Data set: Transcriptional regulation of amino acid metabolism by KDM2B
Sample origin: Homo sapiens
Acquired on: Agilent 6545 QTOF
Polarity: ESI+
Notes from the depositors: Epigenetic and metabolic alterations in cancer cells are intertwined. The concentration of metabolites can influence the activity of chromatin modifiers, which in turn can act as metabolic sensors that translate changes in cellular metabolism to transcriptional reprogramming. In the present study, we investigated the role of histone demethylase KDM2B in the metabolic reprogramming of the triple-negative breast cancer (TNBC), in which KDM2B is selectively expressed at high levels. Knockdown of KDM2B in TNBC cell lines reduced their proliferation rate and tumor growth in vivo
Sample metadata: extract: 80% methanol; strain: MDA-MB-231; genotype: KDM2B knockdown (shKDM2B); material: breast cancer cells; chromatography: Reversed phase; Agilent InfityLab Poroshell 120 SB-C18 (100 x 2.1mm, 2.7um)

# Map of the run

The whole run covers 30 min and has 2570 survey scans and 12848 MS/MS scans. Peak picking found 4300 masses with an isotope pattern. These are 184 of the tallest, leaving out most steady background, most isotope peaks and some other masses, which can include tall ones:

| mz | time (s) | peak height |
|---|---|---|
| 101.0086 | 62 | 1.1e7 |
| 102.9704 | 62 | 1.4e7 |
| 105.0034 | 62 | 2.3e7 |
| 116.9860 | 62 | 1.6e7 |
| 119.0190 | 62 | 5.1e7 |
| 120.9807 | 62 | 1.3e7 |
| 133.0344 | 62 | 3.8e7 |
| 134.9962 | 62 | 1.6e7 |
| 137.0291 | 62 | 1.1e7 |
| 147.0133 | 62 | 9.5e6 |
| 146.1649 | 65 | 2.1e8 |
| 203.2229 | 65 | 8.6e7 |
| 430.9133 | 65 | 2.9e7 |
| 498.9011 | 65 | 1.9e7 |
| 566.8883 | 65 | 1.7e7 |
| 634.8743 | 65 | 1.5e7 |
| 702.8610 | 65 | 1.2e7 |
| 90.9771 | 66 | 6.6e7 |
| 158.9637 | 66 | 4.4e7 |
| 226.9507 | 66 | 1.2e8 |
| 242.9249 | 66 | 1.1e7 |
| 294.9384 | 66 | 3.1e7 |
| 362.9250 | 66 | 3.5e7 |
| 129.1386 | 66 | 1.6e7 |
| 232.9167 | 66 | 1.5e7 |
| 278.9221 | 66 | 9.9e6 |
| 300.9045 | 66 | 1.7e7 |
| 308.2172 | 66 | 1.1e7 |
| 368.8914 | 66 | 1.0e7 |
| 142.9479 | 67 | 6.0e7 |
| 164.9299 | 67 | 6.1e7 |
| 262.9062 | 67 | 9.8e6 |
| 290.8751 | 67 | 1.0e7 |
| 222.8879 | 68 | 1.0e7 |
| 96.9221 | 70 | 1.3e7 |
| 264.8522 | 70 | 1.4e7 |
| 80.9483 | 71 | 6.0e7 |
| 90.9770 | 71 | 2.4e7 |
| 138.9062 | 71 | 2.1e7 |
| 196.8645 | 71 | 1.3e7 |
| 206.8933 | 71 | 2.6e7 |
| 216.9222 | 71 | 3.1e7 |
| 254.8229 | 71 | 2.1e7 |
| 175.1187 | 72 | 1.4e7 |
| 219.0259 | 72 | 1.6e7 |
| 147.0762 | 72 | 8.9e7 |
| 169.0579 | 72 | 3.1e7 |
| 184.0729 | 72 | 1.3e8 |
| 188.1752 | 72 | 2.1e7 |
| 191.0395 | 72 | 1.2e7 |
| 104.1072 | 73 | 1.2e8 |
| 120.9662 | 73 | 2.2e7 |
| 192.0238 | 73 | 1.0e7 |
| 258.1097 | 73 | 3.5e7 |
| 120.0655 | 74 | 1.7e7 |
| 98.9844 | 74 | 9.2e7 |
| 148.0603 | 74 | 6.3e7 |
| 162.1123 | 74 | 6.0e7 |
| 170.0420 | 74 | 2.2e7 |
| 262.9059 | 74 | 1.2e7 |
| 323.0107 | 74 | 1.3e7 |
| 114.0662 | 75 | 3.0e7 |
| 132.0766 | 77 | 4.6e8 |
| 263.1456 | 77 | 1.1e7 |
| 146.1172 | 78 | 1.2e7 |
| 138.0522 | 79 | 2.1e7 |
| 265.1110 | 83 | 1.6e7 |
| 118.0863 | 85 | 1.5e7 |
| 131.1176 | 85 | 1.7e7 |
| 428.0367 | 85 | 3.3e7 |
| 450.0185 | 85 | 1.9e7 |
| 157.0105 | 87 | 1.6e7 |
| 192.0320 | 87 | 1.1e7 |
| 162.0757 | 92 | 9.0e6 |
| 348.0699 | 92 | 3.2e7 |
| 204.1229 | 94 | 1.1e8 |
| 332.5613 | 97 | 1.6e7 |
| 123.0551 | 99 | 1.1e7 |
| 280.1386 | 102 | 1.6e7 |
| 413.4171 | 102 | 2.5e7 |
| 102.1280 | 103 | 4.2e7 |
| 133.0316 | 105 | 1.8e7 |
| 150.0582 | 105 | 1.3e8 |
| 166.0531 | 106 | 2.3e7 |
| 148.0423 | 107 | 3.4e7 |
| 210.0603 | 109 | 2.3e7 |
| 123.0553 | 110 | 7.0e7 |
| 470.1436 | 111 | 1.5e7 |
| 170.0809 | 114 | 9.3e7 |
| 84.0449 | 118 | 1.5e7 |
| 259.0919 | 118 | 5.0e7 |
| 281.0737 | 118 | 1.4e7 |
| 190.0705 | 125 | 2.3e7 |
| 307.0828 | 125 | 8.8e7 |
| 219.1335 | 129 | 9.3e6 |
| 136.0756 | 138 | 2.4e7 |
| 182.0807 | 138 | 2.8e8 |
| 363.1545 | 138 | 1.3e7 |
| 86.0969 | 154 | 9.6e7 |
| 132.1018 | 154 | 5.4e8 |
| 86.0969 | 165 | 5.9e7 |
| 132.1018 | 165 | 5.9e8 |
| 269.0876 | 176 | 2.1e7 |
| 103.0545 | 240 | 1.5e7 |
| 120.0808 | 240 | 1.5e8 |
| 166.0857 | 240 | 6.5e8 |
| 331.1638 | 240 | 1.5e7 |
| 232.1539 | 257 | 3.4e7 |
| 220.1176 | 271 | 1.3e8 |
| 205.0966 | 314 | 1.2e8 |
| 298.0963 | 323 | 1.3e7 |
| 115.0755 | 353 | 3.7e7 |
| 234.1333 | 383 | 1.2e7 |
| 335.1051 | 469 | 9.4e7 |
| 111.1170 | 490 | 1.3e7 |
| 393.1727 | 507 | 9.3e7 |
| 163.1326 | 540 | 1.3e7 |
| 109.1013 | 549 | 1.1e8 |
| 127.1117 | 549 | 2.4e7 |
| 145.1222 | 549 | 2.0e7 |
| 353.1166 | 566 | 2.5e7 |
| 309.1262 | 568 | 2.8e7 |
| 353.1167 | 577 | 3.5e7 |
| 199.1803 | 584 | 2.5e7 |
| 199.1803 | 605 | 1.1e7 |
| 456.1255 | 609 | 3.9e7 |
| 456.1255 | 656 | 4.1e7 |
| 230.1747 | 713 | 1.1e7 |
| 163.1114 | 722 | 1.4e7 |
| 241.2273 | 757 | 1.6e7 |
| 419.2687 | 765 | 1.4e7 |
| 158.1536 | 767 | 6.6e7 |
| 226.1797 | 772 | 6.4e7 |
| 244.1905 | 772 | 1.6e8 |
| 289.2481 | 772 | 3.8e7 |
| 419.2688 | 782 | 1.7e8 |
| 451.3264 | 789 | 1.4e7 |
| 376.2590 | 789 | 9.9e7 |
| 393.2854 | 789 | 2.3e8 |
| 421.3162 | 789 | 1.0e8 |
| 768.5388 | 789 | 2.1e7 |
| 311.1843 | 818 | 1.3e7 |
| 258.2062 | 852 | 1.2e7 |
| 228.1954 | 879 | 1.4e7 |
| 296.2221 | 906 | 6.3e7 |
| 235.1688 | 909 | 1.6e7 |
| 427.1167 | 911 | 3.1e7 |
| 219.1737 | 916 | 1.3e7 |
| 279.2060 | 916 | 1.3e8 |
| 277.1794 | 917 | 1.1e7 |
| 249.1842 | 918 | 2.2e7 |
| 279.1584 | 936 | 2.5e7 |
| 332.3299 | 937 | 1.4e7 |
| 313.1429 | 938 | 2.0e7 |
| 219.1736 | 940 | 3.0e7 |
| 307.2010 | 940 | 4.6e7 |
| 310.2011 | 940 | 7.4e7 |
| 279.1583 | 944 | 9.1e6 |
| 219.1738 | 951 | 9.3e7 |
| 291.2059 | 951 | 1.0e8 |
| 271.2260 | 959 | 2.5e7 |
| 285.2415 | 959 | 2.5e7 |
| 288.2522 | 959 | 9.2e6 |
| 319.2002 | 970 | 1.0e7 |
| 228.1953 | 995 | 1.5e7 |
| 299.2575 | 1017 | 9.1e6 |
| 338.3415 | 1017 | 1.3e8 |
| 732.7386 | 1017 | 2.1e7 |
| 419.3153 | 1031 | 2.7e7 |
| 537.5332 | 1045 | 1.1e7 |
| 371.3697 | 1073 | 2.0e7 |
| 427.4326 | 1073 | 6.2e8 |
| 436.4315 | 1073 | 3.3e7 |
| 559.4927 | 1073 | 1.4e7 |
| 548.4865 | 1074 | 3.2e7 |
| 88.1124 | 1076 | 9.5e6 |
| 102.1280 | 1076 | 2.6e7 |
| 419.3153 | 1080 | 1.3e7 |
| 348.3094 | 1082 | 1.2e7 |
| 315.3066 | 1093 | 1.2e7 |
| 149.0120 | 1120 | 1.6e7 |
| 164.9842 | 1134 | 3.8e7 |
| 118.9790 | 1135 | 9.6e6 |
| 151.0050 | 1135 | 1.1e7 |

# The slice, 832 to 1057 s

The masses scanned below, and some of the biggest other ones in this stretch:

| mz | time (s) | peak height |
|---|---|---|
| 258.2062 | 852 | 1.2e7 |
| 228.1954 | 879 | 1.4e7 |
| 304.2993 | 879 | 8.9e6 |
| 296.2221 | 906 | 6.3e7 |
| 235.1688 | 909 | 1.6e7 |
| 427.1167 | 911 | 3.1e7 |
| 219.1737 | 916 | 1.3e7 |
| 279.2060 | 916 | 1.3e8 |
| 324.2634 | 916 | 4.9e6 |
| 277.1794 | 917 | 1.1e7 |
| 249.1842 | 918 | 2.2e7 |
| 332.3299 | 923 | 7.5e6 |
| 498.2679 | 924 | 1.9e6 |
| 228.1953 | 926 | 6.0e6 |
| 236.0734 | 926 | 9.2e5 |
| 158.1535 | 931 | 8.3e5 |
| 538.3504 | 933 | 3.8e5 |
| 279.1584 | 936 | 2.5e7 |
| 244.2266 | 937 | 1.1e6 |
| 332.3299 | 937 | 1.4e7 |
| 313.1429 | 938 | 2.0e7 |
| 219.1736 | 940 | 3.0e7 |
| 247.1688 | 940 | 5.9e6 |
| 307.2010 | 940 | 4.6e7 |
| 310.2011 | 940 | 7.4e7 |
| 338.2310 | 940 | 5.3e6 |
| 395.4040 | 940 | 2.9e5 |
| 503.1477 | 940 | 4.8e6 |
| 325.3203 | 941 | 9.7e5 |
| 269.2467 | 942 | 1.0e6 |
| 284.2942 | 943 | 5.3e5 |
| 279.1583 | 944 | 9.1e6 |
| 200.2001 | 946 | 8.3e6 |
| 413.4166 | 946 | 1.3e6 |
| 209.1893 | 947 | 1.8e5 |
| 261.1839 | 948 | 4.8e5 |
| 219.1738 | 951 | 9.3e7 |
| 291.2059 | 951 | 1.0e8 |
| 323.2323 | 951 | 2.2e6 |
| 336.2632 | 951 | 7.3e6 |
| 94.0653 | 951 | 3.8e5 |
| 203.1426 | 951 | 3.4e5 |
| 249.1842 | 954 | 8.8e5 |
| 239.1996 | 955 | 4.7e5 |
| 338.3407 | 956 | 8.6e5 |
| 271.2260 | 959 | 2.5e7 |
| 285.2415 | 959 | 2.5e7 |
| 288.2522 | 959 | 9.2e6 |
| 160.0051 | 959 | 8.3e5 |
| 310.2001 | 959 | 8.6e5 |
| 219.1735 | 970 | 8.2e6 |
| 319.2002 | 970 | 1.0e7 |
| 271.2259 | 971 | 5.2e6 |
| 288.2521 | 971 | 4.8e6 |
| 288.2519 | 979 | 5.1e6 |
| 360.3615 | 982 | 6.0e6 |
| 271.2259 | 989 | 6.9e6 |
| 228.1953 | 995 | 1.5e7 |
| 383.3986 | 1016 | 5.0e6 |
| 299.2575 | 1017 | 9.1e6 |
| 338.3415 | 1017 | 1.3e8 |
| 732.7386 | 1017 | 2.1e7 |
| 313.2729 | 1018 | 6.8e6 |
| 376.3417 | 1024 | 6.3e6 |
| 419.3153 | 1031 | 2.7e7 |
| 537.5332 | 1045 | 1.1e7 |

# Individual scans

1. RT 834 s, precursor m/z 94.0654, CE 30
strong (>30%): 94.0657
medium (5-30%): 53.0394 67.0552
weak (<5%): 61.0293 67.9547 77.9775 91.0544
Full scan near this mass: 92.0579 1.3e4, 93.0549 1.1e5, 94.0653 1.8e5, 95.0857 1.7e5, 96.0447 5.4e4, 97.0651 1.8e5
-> Precursor loses HCN to 67.0552. Assigned product ions: 67.0552 C5H7+, 53.0394 C4H5+. Ion formula probably C6H8N+.

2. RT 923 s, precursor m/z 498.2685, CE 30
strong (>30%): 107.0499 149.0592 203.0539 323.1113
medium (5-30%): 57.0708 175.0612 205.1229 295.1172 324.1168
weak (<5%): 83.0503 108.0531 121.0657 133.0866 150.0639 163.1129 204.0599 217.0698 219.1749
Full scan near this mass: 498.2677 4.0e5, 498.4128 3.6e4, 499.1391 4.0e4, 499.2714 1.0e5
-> Fragment formulas: 323.1113 C15H14F3N4O+, 203.0539 C7H6F3N4+, 57.0708 C4H9+. C24H35F3N5O3+ fits the precursor's mass; [M+H]+ of C24H34F3N5O3. Structure not assigned.

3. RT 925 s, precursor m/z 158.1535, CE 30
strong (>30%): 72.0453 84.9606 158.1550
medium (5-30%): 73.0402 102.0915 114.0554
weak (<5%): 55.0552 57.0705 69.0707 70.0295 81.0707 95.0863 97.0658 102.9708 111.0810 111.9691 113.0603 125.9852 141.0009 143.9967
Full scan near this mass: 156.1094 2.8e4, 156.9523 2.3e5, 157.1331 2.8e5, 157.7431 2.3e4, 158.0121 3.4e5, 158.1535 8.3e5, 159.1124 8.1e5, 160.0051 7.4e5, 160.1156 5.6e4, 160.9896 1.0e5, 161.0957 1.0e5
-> Precursor loses C4H8 to 102.0915. Assigned product ions: 102.0915 C5H12NO+, 72.0453 C3H6NO+, 57.0705 C4H9+. Ion C9H20NO+, likely [M+H]+ of C9H19NO; structure open.

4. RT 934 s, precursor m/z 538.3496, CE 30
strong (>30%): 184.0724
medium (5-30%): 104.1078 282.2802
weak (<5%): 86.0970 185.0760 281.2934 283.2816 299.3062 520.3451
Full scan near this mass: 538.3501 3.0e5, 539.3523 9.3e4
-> The ion is C26H53NO8P+. A better scan would help confirm this.

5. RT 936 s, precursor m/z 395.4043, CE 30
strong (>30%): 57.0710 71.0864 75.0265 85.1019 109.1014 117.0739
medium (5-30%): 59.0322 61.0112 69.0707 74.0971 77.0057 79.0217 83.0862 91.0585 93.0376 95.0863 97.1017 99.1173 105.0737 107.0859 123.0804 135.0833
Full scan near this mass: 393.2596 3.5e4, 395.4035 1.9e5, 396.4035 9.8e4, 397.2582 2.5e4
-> Fragments with one fitting formula: 109.1014 C8H13+, 97.1017 C7H13+, 85.1019 C6H13+, 74.0971 C4H12N+, 69.0707 C5H9+. No formula scored well. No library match.

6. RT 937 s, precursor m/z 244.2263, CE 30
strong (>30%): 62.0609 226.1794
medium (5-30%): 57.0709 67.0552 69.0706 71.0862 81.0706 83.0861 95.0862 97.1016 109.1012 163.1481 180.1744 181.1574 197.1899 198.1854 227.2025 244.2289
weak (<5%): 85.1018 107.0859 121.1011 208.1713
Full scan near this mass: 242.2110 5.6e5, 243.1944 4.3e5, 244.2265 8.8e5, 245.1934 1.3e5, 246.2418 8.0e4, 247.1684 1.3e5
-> Peaks explained: 95.0862 C7H11+, 62.0609 C2H8NO+. N-acylethanolamine; NAE 12:0; C14H29NO2; [M+H]+.

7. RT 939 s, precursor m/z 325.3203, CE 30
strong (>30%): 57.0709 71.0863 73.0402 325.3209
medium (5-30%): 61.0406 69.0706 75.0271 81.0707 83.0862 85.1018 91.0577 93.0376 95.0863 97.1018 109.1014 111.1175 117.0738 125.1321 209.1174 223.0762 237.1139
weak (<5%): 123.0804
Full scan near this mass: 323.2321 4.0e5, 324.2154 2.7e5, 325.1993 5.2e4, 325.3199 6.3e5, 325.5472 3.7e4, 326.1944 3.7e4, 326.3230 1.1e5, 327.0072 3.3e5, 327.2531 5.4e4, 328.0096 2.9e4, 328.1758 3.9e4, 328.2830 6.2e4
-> The ion is C20H41N2O+. This ion alone may not settle the call.

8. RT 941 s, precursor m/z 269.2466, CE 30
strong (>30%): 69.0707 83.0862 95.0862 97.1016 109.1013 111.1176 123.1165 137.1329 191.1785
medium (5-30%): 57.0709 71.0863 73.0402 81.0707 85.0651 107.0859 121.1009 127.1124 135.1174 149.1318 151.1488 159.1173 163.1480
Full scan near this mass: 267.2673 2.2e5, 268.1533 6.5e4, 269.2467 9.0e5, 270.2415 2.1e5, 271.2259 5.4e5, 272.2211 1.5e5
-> Fragments: 123.1165 C9H15+, 109.1013 C8H13+, 69.0707 C5H9+. The ion is C17H33O2+.

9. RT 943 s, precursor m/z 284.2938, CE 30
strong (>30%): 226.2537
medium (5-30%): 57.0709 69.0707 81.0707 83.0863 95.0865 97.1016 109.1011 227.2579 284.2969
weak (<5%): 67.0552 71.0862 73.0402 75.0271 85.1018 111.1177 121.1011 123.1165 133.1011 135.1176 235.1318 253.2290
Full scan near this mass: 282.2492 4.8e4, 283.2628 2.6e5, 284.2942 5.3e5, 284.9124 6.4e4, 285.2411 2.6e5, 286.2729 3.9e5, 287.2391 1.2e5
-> Fragment formulas: 226.2537 C15H32N+, 83.0863 C6H11+, 69.0707 C5H9+, 57.0709 C4H9+. Ion C18H38NO+, likely [M+H]+ of C18H37NO; structure open.

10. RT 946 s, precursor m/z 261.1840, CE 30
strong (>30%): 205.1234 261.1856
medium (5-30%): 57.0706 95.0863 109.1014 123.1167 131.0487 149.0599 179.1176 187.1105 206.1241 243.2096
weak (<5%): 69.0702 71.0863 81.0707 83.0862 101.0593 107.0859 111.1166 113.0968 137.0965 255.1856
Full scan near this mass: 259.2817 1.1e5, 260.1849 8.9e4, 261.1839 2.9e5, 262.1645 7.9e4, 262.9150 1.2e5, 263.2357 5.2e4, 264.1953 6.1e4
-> Assigned product ions: 205.1234 C13H17O2+, 149.0599 C9H9O2+, 131.0487 C9H7O+, 57.0706 C4H9+. Ion C17H25O2+, likely [M+H]+ of C17H24O2; structure open.

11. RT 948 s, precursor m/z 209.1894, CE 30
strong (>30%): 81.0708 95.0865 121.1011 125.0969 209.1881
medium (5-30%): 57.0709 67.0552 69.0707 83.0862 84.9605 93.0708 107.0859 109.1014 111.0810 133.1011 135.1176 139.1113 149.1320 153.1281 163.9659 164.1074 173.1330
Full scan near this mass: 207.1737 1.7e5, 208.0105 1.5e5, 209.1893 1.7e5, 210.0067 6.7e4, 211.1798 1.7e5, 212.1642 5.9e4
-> Precursor loses C4H8 to 153.1281. Fragments with one fitting formula: 135.1176 C10H15+, 125.0969 C8H13O+, 121.1011 C9H13+, 111.0810 C7H11O+, 107.0859 C8H11+. No formula scored well. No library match.

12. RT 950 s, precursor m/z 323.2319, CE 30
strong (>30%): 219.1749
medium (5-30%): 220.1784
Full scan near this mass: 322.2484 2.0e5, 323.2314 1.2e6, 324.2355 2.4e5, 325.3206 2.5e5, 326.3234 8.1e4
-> Ion C18H31N2O3+; neutral C18H30N2O3, RDBE 5; structure open.

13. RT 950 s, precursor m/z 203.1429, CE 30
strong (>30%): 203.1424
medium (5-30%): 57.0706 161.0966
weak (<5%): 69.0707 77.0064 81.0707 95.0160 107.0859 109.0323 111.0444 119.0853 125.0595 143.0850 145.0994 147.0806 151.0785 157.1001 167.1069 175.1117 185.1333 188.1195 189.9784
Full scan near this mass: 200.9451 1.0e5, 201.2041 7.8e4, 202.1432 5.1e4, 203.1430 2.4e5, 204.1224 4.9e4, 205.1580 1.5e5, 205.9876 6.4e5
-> Fragments: 175.1117 C12H15O+, 161.0966 C11H13O+, 147.0806 C10H11O+, 57.0706 C4H9+. The ion is C14H19O+. Possibly formed in the source.

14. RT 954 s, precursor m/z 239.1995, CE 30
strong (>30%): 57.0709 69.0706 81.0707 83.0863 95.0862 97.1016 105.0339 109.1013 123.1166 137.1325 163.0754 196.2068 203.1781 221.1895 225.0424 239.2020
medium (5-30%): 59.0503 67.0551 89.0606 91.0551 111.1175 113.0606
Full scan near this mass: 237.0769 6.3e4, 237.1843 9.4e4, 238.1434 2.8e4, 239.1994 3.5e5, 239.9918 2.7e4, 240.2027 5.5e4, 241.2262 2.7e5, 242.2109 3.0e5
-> Peaks explained: 123.1166 C9H15+, 109.1013 C8H13+, 95.0862 C7H11+. Ion C15H27O2+, likely [M+H]+ of C15H26O2; structure open.

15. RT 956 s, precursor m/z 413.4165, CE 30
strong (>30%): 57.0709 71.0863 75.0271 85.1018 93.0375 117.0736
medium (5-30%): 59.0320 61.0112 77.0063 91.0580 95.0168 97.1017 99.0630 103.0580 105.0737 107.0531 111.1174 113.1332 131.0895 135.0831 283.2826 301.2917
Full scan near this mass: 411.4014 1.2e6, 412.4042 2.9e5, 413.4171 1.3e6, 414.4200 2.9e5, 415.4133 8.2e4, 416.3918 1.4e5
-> Fragments with one fitting formula: 113.1332 C8H17+, 111.1174 C8H15+, 97.1017 C7H13+, 85.1018 C6H13+, 71.0863 C5H11+. No formula scored well. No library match.

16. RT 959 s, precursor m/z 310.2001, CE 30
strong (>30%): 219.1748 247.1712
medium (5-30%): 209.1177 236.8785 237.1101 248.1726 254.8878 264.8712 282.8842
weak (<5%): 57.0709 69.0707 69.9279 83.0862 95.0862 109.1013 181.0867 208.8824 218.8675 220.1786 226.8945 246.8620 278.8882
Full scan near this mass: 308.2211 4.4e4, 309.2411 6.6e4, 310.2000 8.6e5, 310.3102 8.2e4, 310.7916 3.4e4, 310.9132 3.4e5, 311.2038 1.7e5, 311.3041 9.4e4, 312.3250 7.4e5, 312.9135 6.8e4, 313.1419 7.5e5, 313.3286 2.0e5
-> Assigned product ions: 219.1748 C15H23O+, 209.1177 C12H17O3+, 109.1013 C8H13+, 95.0862 C7H11+, 83.0862 C6H11+, 57.0709 C4H9+. Ion C17H28NO4+, likely [M+NH4]+ of C17H24O4; structure open.

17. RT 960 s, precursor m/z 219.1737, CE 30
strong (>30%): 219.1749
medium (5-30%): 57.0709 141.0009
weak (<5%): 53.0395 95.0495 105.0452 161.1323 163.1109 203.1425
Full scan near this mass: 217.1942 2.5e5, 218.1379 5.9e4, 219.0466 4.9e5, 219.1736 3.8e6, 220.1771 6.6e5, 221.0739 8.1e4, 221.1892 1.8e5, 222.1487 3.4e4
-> The ion is C15H23O+. A better scan would help confirm this.

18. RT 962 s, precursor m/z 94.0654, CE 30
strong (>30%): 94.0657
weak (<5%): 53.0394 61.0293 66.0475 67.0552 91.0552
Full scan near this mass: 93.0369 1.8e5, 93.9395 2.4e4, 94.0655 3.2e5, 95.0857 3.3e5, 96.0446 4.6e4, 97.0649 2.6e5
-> Precursor loses HCN to 67.0552. Peaks explained: 67.0552 C5H7+, 53.0394 C4H5+. Ion formula probably C6H8N+.

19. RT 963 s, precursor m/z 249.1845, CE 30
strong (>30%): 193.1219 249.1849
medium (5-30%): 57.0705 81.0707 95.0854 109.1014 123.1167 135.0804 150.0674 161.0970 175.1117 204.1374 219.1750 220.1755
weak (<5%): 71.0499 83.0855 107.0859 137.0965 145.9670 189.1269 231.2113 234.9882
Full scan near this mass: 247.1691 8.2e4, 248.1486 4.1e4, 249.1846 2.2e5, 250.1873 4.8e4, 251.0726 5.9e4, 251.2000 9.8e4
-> Precursor loses CH2O to 219.1750. Ion C16H25O2+, likely [M+H]+ of C16H24O2; structure open.
Ranked candidates for C16H24O2 [M+H]+: 3',5'-Bis(tert-butyl)-4'-hydroxyacetophenone, CC(=O)c1cc(C(C)(C)C)c(O)c(C(C)(C)C)c1 0.08; COC=C1C=C(C(C)(C)C)C(=O)C(C(C)(C)C)=C1 0.06; 2,6-ditert-butyl-2,6-dihydro-1-benzofuran-5-ol, CC(C)(C)C1C=C2C=C(O)C(C(C)(C)C)C=C2O1 0.03; other 0.83

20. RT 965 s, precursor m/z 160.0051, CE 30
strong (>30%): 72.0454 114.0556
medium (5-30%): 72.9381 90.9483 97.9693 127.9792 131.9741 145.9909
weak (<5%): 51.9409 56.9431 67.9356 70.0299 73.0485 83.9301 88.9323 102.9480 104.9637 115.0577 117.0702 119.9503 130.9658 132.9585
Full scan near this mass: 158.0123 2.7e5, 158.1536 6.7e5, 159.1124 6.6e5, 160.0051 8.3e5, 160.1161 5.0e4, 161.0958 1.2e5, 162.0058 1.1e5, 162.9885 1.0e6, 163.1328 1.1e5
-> Reads as inorganic or metal-containing ion.

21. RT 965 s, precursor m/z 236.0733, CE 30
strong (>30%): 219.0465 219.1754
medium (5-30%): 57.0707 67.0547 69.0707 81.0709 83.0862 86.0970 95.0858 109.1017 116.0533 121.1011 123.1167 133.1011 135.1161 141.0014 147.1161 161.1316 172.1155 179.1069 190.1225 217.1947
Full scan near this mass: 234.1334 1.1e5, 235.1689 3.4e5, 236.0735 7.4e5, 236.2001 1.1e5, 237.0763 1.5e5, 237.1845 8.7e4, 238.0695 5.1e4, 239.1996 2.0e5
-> Peaks explained: 141.0014 C6H5O2S+, 95.0858 C7H11+, 81.0709 C6H9+, 57.0707 C4H9+. Ion formula probably C12H14NO2S+.

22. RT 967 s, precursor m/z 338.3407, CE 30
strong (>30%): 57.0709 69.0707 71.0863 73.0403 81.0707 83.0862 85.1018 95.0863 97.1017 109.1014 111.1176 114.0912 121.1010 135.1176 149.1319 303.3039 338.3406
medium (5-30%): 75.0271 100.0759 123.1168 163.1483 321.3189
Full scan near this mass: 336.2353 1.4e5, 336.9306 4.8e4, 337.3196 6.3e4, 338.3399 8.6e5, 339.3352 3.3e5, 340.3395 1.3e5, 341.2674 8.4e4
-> Fragment formulas: 97.1017 C7H13+, 83.0862 C6H11+. Probably FA 22:1 amide, C22H43NO, as [M+H]+.

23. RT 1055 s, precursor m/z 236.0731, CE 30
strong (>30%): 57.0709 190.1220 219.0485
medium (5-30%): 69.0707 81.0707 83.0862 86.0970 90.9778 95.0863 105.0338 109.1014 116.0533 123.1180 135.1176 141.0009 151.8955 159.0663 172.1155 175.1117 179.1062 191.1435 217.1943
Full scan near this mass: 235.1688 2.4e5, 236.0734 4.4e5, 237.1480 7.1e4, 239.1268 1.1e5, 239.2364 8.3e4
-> Precursor loses NH3 to 219.0485. Fragment formulas: 219.0485 C12H11O2S+, 57.0709 C4H9+. Ion formula probably C12H14NO2S+.
Ranked candidates for C12H10O2S [M+NH4]+: Diphenylsulfone, O=S(=O)(c1ccccc1)c1ccccc1 0.49; other 0.51

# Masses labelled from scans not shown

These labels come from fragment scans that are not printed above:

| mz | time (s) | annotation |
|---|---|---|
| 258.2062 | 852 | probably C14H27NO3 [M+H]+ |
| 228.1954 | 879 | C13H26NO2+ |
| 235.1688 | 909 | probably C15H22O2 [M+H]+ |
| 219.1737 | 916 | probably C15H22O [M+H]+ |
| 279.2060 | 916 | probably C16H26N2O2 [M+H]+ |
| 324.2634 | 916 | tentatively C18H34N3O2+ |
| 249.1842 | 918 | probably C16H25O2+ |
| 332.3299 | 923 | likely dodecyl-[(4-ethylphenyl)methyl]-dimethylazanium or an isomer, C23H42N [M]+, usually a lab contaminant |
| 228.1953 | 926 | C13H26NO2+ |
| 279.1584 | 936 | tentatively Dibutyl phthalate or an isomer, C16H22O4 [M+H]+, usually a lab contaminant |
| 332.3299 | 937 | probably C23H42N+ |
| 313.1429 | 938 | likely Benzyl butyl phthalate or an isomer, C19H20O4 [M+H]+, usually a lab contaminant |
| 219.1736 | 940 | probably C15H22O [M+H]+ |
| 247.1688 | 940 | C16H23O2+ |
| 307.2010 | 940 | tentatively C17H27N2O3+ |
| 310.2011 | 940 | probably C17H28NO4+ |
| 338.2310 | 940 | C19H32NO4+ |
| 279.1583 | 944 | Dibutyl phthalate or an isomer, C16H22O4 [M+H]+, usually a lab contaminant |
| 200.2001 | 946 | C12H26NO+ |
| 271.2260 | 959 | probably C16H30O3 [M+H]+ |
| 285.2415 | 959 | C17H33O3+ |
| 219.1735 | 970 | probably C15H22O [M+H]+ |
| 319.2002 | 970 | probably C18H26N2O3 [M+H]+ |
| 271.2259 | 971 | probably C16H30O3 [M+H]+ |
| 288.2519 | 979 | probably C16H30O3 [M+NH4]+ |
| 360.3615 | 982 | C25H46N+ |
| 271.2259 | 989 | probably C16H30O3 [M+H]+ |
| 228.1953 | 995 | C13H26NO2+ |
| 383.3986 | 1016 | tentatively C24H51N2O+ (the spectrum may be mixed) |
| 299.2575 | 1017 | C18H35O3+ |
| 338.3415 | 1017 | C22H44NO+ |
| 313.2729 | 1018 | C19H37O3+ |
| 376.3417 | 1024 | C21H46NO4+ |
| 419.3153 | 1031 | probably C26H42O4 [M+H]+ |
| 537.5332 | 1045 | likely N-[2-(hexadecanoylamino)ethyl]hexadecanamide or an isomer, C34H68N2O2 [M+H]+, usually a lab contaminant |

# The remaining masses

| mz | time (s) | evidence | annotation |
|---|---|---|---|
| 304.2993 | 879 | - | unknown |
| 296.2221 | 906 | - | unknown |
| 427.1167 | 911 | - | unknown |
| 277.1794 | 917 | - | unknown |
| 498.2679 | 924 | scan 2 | probably C24H34F3N5O3 [M+H]+ |
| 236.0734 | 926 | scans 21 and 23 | tentatively C12H14NO2S+ |
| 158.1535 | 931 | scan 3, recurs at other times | probably C9H19NO [M+H]+ (perhaps background, or a peak's tail) |
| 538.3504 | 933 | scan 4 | probably C26H53NO8P+ |
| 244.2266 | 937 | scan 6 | NAE 12:0, C14H29NO2 [M+H]+ |
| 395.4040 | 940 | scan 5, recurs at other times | unknown (perhaps background, or a peak's tail) |
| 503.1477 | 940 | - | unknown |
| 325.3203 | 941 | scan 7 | probably C20H41N2O+ |
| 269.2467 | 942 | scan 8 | C17H33O2+ |
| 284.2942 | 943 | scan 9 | probably C18H37NO [M+H]+ |
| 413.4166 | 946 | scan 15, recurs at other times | unknown (perhaps background, or a peak's tail) |
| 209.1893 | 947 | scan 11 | unknown |
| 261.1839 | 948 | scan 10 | probably C17H24O2 [M+H]+ |
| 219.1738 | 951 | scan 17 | probably C15H23O+ |
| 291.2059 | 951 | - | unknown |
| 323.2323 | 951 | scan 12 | C18H31N2O3+ |
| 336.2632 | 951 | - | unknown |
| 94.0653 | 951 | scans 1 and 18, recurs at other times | tentatively C6H8N+ (perhaps background, or a peak's tail) |
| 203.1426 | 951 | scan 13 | C14H19O+ |
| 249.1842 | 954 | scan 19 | probably C16H24O2 [M+H]+ |
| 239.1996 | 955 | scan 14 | probably C15H26O2 [M+H]+ |
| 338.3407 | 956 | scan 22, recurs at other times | likely FA 22:1 amide, C22H43NO [M+H]+, usually a lab contaminant (perhaps background, or a peak's tail) |
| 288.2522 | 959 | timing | probably [M+NH4]+ of the molecule that gives 271.2260 (C16H30O3) |
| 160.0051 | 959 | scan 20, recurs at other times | probably an inorganic or metal-containing ion (perhaps background, or a peak's tail) |
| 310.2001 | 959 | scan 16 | probably C17H24O4 [M+NH4]+ |
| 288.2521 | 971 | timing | probably [M+NH4]+ of the molecule that gives 271.2259 (C16H30O3) |
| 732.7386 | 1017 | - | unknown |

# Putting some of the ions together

- At 959 s, 2 masses probably come from one molecule, C16H30O3: 271.2260 [M+H]+ and 288.2522 [M+NH4]+.
- At 971 s, 2 masses probably come from one molecule, C16H30O3: 271.2259 [M+H]+ and 288.2521 [M+NH4]+.